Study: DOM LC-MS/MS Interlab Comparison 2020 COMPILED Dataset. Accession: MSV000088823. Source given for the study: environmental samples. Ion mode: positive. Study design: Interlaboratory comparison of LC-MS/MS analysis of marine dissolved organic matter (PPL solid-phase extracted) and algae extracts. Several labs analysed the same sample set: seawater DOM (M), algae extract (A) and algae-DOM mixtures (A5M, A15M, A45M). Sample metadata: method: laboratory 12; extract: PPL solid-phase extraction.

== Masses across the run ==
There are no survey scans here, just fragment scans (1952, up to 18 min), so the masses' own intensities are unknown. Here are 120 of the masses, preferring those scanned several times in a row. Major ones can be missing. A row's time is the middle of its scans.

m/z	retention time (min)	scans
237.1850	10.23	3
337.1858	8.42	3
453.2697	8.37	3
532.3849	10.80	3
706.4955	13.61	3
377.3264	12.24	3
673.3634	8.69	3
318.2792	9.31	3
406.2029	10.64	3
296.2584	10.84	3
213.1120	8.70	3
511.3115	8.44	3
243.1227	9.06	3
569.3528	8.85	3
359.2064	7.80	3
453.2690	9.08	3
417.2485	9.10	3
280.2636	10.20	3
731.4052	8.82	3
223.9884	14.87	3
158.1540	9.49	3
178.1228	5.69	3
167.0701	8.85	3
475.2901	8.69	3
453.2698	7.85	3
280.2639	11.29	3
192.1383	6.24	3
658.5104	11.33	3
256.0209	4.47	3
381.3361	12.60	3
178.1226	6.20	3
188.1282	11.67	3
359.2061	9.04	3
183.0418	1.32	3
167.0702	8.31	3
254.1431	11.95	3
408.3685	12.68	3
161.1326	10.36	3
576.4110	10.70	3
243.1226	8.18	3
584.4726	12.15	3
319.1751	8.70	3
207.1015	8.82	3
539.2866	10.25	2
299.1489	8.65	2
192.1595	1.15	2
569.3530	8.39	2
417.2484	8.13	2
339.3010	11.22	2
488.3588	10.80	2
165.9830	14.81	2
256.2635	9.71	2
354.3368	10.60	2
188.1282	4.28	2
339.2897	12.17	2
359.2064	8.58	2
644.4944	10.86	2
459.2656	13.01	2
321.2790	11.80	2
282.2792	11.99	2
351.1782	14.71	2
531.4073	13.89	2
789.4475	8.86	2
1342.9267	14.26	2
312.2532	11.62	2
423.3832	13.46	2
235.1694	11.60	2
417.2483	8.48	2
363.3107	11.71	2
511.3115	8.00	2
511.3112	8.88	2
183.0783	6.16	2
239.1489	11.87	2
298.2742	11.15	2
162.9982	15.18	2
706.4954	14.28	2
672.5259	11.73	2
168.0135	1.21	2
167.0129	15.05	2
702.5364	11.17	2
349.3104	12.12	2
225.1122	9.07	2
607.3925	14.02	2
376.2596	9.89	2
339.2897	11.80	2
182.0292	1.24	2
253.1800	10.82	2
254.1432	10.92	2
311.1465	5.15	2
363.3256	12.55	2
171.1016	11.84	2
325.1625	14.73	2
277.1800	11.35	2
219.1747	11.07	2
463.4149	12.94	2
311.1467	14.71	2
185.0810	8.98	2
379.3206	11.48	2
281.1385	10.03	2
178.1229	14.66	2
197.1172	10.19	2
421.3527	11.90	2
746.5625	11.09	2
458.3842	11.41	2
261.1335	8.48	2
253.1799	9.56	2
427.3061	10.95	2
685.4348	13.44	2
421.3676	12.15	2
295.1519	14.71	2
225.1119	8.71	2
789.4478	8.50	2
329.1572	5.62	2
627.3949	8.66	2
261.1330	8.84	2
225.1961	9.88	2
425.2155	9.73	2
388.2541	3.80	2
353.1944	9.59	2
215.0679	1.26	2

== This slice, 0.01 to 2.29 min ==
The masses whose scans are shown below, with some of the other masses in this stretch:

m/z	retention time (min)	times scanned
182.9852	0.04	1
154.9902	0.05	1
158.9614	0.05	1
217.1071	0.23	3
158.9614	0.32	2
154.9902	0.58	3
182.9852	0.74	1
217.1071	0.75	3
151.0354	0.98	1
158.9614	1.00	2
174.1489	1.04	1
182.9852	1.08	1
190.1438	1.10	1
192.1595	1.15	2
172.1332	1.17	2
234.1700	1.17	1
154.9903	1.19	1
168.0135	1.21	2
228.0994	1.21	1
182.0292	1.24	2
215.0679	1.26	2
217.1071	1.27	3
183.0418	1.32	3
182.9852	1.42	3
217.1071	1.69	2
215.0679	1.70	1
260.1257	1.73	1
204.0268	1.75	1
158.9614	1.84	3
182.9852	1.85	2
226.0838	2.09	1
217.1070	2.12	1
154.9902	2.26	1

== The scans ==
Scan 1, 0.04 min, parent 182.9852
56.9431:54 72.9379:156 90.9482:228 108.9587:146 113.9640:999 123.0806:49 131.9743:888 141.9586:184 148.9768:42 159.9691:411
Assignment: Reads as inorganic or metal-containing ion. A better scan would help confirm this. (p = 0.78)

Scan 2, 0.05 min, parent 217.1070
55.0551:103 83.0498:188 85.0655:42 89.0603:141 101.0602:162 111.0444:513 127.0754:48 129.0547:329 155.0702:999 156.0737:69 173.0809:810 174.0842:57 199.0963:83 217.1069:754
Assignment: [M+H]+ of C10H16O5; a weak lead is Lactone G (AA-DEG), O=C1CCCCC(=O)OCCOCCO1 or something close to it. (p = 0.63).
Structure candidates for C10H16O5 [M+H]+, most likely first: 42% Lactone G (AA-DEG), O=C1CCCCC(=O)OCCOCCO1; 58% something else
Assigned peaks: 55.0551 C4H7+ (loss of C6H10O5); 83.0498 C5H7O+ (loss of C5H10O4); 85.0655 C5H9O+ (loss of C5H8O4); 89.0603 C4H9O2+ (loss of C6H8O3); 101.0602 C5H9O2+ (loss of C5H8O3); 111.0444 C6H7O2+ (loss of C4H10O3); 127.0754 C7H11O2+ (loss of C3H6O3); 129.0547 C6H9O3+ (loss of C4H8O2); 155.0702 C8H11O3+ (loss of C2H6O2); 173.0809 C8H13O4+ (loss of C2H4O); 199.0963 C10H15O4+ (loss of H2O); 217.1069 precursor

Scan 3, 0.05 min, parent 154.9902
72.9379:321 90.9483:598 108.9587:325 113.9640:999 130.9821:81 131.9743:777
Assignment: Reads as inorganic or metal-containing ion. (p = 0.80)

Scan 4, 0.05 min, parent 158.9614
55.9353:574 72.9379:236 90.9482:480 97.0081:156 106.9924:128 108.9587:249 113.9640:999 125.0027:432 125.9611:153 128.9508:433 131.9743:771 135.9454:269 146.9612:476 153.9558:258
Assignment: Reads as salt cluster ion. (p = 0.80)

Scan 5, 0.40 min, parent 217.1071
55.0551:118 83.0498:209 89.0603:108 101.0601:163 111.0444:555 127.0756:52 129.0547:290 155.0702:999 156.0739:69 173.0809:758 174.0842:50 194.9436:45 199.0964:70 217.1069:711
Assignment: [M+H]+ of C10H16O5; a weak lead is Lactone G (AA-DEG), O=C1CCCCC(=O)OCCOCCO1 or something close to it. (p = 0.63).
Structure candidates for C10H16O5 [M+H]+, most likely first: 42% Lactone G (AA-DEG), O=C1CCCCC(=O)OCCOCCO1; 58% something else
Assigned peaks: 55.0551 C4H7+ (loss of C6H10O5); 83.0498 C5H7O+ (loss of C5H10O4); 89.0603 C4H9O2+ (loss of C6H8O3); 101.0601 C5H9O2+ (loss of C5H8O3); 111.0444 C6H7O2+ (loss of C4H10O3); 127.0756 C7H11O2+ (loss of C3H6O3); 129.0547 C6H9O3+ (loss of C4H8O2); 155.0702 C8H11O3+ (loss of C2H6O2); 173.0809 C8H13O4+ (loss of C2H4O); 199.0964 C10H15O4+ (loss of H2O); 217.1069 precursor

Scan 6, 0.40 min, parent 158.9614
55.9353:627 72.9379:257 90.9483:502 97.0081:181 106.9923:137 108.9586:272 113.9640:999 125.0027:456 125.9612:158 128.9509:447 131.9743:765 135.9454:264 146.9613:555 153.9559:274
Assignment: Reads as salt cluster ion. (p = 0.80)

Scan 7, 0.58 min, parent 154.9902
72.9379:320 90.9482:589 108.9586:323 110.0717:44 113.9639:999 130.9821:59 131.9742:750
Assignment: Reads as inorganic or metal-containing ion. (p = 0.80)

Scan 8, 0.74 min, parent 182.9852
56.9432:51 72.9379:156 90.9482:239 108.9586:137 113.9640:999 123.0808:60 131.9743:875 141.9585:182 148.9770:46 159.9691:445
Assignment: Reads as iron adduct ion (FeC5H7N2O2+). A better scan would help confirm this. (p = 0.89)

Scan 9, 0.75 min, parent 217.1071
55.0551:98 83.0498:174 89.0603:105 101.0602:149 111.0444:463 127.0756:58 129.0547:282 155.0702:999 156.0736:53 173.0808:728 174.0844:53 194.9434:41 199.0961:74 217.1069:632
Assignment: [M+H]+ of C10H16O5; a weak lead is Lactone G (AA-DEG), O=C1CCCCC(=O)OCCOCCO1 or something close to it. (p = 0.63).
Structure candidates for C10H16O5 [M+H]+, most likely first: 42% Lactone G (AA-DEG), O=C1CCCCC(=O)OCCOCCO1; 58% something else
Assigned peaks: 55.0551 C4H7+ (loss of C6H10O5); 83.0498 C5H7O+ (loss of C5H10O4); 89.0603 C4H9O2+ (loss of C6H8O3); 101.0602 C5H9O2+ (loss of C5H8O3); 111.0444 C6H7O2+ (loss of C4H10O3); 127.0756 C7H11O2+ (loss of C3H6O3); 129.0547 C6H9O3+ (loss of C4H8O2); 155.0702 C8H11O3+ (loss of C2H6O2); 173.0808 C8H13O4+ (loss of C2H4O); 199.0961 C10H15O4+ (loss of H2O); 217.1069 precursor

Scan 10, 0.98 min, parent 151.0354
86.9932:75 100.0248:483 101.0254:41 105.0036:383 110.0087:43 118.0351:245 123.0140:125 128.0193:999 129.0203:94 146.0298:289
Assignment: Reads as magnesium adduct ion (MgC5H7N2O2+). (p = 0.79)

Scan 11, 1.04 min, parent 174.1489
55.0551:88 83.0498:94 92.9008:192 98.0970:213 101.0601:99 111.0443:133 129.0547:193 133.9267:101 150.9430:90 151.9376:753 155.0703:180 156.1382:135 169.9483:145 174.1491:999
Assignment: Ion C9H20NO2+, likely [M+H]+ of C9H19NO2; structure open.

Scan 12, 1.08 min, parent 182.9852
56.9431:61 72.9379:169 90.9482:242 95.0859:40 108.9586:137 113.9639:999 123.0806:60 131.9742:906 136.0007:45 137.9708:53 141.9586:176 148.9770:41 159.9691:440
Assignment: Reads as iron adduct ion (FeC5H7N2O2+). A better scan would help confirm this. (p = 0.89)

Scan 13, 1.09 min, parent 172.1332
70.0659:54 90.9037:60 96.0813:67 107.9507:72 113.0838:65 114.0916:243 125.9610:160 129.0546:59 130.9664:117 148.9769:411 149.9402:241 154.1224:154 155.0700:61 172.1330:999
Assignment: The ion is C9H18NO2+.

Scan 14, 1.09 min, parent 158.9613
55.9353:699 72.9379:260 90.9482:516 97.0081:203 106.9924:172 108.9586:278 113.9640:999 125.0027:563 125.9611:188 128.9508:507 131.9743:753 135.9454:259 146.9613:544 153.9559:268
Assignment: Reads as salt cluster ion. (p = 0.80)

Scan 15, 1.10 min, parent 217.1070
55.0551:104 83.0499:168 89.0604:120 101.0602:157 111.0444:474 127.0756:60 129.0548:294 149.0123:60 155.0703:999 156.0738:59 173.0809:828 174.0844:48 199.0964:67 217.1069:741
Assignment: [M+H]+ of C10H16O5; a weak lead is Lactone G (AA-DEG), O=C1CCCCC(=O)OCCOCCO1 or something close to it. (p = 0.63).
Structure candidates for C10H16O5 [M+H]+, most likely first: 42% Lactone G (AA-DEG), O=C1CCCCC(=O)OCCOCCO1; 58% something else
Assigned peaks: 55.0551 C4H7+ (loss of C6H10O5); 83.0499 C5H7O+ (loss of C5H10O4); 89.0604 C4H9O2+ (loss of C6H8O3); 101.0602 C5H9O2+ (loss of C5H8O3); 111.0444 C6H7O2+ (loss of C4H10O3); 127.0756 C7H11O2+ (loss of C3H6O3); 129.0548 C6H9O3+ (loss of C4H8O2); 155.0703 C8H11O3+ (loss of C2H6O2); 173.0809 C8H13O4+ (loss of C2H4O); 199.0964 C10H15O4+ (loss of H2O); 217.1069 precursor

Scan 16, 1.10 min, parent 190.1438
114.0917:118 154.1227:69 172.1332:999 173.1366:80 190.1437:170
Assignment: Ion C9H20NO3+, likely [M+H]+ of C9H19NO3; structure open. (p = 0.97).
Assigned peaks: 114.0917 C6H12NO+ (loss of C3H8O2); 154.1227 C9H16NO+ (loss of 2 H2O); 172.1332 C9H18NO2+ (loss of H2O); 190.1437 precursor

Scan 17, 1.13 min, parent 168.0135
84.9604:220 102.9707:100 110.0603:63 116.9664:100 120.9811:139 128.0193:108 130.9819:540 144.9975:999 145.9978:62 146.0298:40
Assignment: Reads as inorganic or metal-containing ion. A better scan would help confirm this. (p = 0.78)

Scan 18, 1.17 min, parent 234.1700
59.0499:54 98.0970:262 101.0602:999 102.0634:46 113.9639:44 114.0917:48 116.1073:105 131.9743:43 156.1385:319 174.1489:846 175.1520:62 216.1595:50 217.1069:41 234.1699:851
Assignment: Ion C11H24NO4+, likely [M+H]+ of C11H23NO4; structure open. (p = 0.97). Class: Carboxylic acids and derivatives.
Structure candidates for C11H23NO4 [M+H]+, most likely first: 16% CC(=O)OC(C)CN(CC(C)O)CC(C)O (in silico); 84% something else
Assigned peaks: 59.0499 C3H7O+ (loss of C8H17NO3); 98.0970 C6H12N+ (loss of C5H12O4); 101.0602 C5H9O2+ (loss of C6H15NO2); 114.0917 C6H12NO+ (loss of C5H12O3); 116.1073 C6H14NO+ (loss of C5H10O3); 156.1385 C9H18NO+ (loss of C2H6O3); 174.1489 C9H20NO2+ (loss of C2H4O2); 216.1595 C11H22NO3+ (loss of H2O); 234.1699 precursor

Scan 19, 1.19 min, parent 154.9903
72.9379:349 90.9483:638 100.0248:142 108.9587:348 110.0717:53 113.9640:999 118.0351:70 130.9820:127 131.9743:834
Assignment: Reads as inorganic or metal-containing ion. (p = 0.80)

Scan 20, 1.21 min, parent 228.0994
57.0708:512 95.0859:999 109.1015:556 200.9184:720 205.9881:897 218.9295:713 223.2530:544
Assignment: Best ion formula, uncertain: C12H15NNaO2+. This ion alone may not settle the call.

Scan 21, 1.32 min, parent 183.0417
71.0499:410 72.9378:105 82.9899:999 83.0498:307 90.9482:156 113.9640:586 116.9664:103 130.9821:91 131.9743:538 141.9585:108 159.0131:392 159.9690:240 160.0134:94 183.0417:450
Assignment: Ion C5H12O5P+, likely [M+H]+ of C5H11O5P; structure open. Some main peaks are unassigned, so the spectrum may be mixed.

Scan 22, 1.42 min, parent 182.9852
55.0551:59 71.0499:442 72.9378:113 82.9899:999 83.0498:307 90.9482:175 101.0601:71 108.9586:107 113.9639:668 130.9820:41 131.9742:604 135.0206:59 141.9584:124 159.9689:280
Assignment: Reads as iron adduct ion (FeC5H7N2O2+). A better scan would help confirm this. (p = 0.89)

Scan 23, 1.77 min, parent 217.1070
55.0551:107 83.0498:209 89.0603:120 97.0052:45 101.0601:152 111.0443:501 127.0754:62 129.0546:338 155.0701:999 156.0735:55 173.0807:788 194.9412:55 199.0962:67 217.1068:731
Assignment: [M+H]+ of C10H16O5; a weak lead is Lactone G (AA-DEG), O=C1CCCCC(=O)OCCOCCO1 or something close to it. (p = 0.62).
Structure candidates for C10H16O5 [M+H]+, most likely first: 41% Lactone G (AA-DEG), O=C1CCCCC(=O)OCCOCCO1; 59% something else
Assigned peaks: 55.0551 C4H7+ (loss of C6H10O5); 83.0498 C5H7O+ (loss of C5H10O4); 89.0603 C4H9O2+ (loss of C6H8O3); 101.0601 C5H9O2+ (loss of C5H8O3); 111.0443 C6H7O2+ (loss of C4H10O3); 127.0754 C7H11O2+ (loss of C3H6O3); 129.0546 C6H9O3+ (loss of C4H8O2); 155.0701 C8H11O3+ (loss of C2H6O2); 173.0807 C8H13O4+ (loss of C2H4O); 199.0962 C10H15O4+ (loss of H2O); 217.1068 precursor

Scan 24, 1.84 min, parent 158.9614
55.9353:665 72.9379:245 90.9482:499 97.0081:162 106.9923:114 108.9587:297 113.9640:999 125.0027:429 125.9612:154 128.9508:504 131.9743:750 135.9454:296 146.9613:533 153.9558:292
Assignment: Reads as salt cluster ion. (p = 0.80)

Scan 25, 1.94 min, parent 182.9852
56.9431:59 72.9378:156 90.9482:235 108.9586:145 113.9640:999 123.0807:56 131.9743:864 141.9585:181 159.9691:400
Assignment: Reads as iron adduct ion (FeC5H7N2O2+). A better scan would help confirm this. (p = 0.89)

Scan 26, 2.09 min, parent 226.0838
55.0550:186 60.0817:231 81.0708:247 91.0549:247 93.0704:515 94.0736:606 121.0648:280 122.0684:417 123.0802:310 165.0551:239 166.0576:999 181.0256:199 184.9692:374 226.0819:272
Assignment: Mass differences fit C2H7N to 181.0256. Low-mass fragments fit 81.0708 C6H9+, 60.0817 C3H10N+, 55.0550 C4H7+. No formula scored well. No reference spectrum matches.

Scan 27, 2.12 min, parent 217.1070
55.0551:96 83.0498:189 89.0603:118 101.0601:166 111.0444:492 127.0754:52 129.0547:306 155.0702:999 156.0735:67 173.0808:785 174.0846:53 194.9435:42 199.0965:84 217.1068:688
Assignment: [M+H]+ of C10H16O5; a weak lead is Lactone G (AA-DEG), O=C1CCCCC(=O)OCCOCCO1 or something close to it. (p = 0.63).
Structure candidates for C10H16O5 [M+H]+, most likely first: 42% Lactone G (AA-DEG), O=C1CCCCC(=O)OCCOCCO1; 58% something else
Assigned peaks: 55.0551 C4H7+ (loss of C6H10O5); 83.0498 C5H7O+ (loss of C5H10O4); 89.0603 C4H9O2+ (loss of C6H8O3); 101.0601 C5H9O2+ (loss of C5H8O3); 111.0444 C6H7O2+ (loss of C4H10O3); 127.0754 C7H11O2+ (loss of C3H6O3); 129.0547 C6H9O3+ (loss of C4H8O2); 155.0702 C8H11O3+ (loss of C2H6O2); 173.0808 C8H13O4+ (loss of C2H4O); 199.0965 C10H15O4+ (loss of H2O); 217.1068 precursor

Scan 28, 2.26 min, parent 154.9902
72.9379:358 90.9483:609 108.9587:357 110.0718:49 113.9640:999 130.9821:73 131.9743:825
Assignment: Reads as inorganic or metal-containing ion. (p = 0.80)

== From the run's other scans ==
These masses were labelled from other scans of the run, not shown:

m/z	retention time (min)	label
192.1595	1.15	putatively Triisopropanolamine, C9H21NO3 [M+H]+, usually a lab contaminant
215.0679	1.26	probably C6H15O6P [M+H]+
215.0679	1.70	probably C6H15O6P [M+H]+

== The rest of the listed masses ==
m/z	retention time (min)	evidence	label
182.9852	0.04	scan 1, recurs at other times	probably an inorganic or metal-containing ion (perhaps background, or a peak's tail)
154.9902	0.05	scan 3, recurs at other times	probably an inorganic or metal-containing ion (perhaps background, or a peak's tail)
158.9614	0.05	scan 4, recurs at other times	probably a salt cluster ion (perhaps background, or a peak's tail)
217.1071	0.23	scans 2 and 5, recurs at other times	tentatively Lactone G (AA-DEG) or an isomer, C10H16O5 [M+H]+, usually a lab contaminant (perhaps background, or a peak's tail)
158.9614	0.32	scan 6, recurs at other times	probably a salt cluster ion (perhaps background, or a peak's tail)
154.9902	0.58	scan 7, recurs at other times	probably an inorganic or metal-containing ion (perhaps background, or a peak's tail)
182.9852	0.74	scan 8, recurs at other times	probably an iron adduct ion (perhaps background, or a peak's tail)
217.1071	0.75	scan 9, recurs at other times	tentatively Lactone G (AA-DEG) or an isomer, C10H16O5 [M+H]+, usually a lab contaminant (perhaps background, or a peak's tail)
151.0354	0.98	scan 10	probably a magnesium adduct ion
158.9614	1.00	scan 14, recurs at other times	probably a salt cluster ion (perhaps background, or a peak's tail)
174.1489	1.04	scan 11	probably C9H19NO2 [M+H]+
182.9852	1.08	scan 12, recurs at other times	probably an iron adduct ion (perhaps background, or a peak's tail)
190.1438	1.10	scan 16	probably C9H19NO3 [M+H]+
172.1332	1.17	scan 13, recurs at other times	probably C9H18NO2+ (perhaps background, or a peak's tail)
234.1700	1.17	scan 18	probably C11H23NO4 [M+H]+
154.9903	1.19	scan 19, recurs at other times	probably an inorganic or metal-containing ion (perhaps background, or a peak's tail)
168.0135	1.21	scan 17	probably an inorganic or metal-containing ion
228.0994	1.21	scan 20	tentatively C12H15NNaO2+
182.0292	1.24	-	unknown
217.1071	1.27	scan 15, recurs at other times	tentatively Lactone G (AA-DEG) or an isomer, C10H16O5 [M+H]+, usually a lab contaminant (perhaps background, or a peak's tail)
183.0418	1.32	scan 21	probably C5H11O5P [M+H]+ (the spectrum may be mixed)
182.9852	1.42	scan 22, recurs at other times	probably an iron adduct ion (perhaps background, or a peak's tail)
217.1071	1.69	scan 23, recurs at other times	tentatively Lactone G (AA-DEG) or an isomer, C10H16O5 [M+H]+, usually a lab contaminant (perhaps background, or a peak's tail)
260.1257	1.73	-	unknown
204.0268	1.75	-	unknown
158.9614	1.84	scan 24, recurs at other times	probably a salt cluster ion (perhaps background, or a peak's tail)
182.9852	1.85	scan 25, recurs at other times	probably an iron adduct ion (perhaps background, or a peak's tail)
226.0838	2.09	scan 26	unknown
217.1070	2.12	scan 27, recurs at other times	tentatively Lactone G (AA-DEG) or an isomer, C10H16O5 [M+H]+, usually a lab contaminant (perhaps background, or a peak's tail)
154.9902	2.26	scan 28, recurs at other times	probably an inorganic or metal-containing ion (perhaps background, or a peak's tail)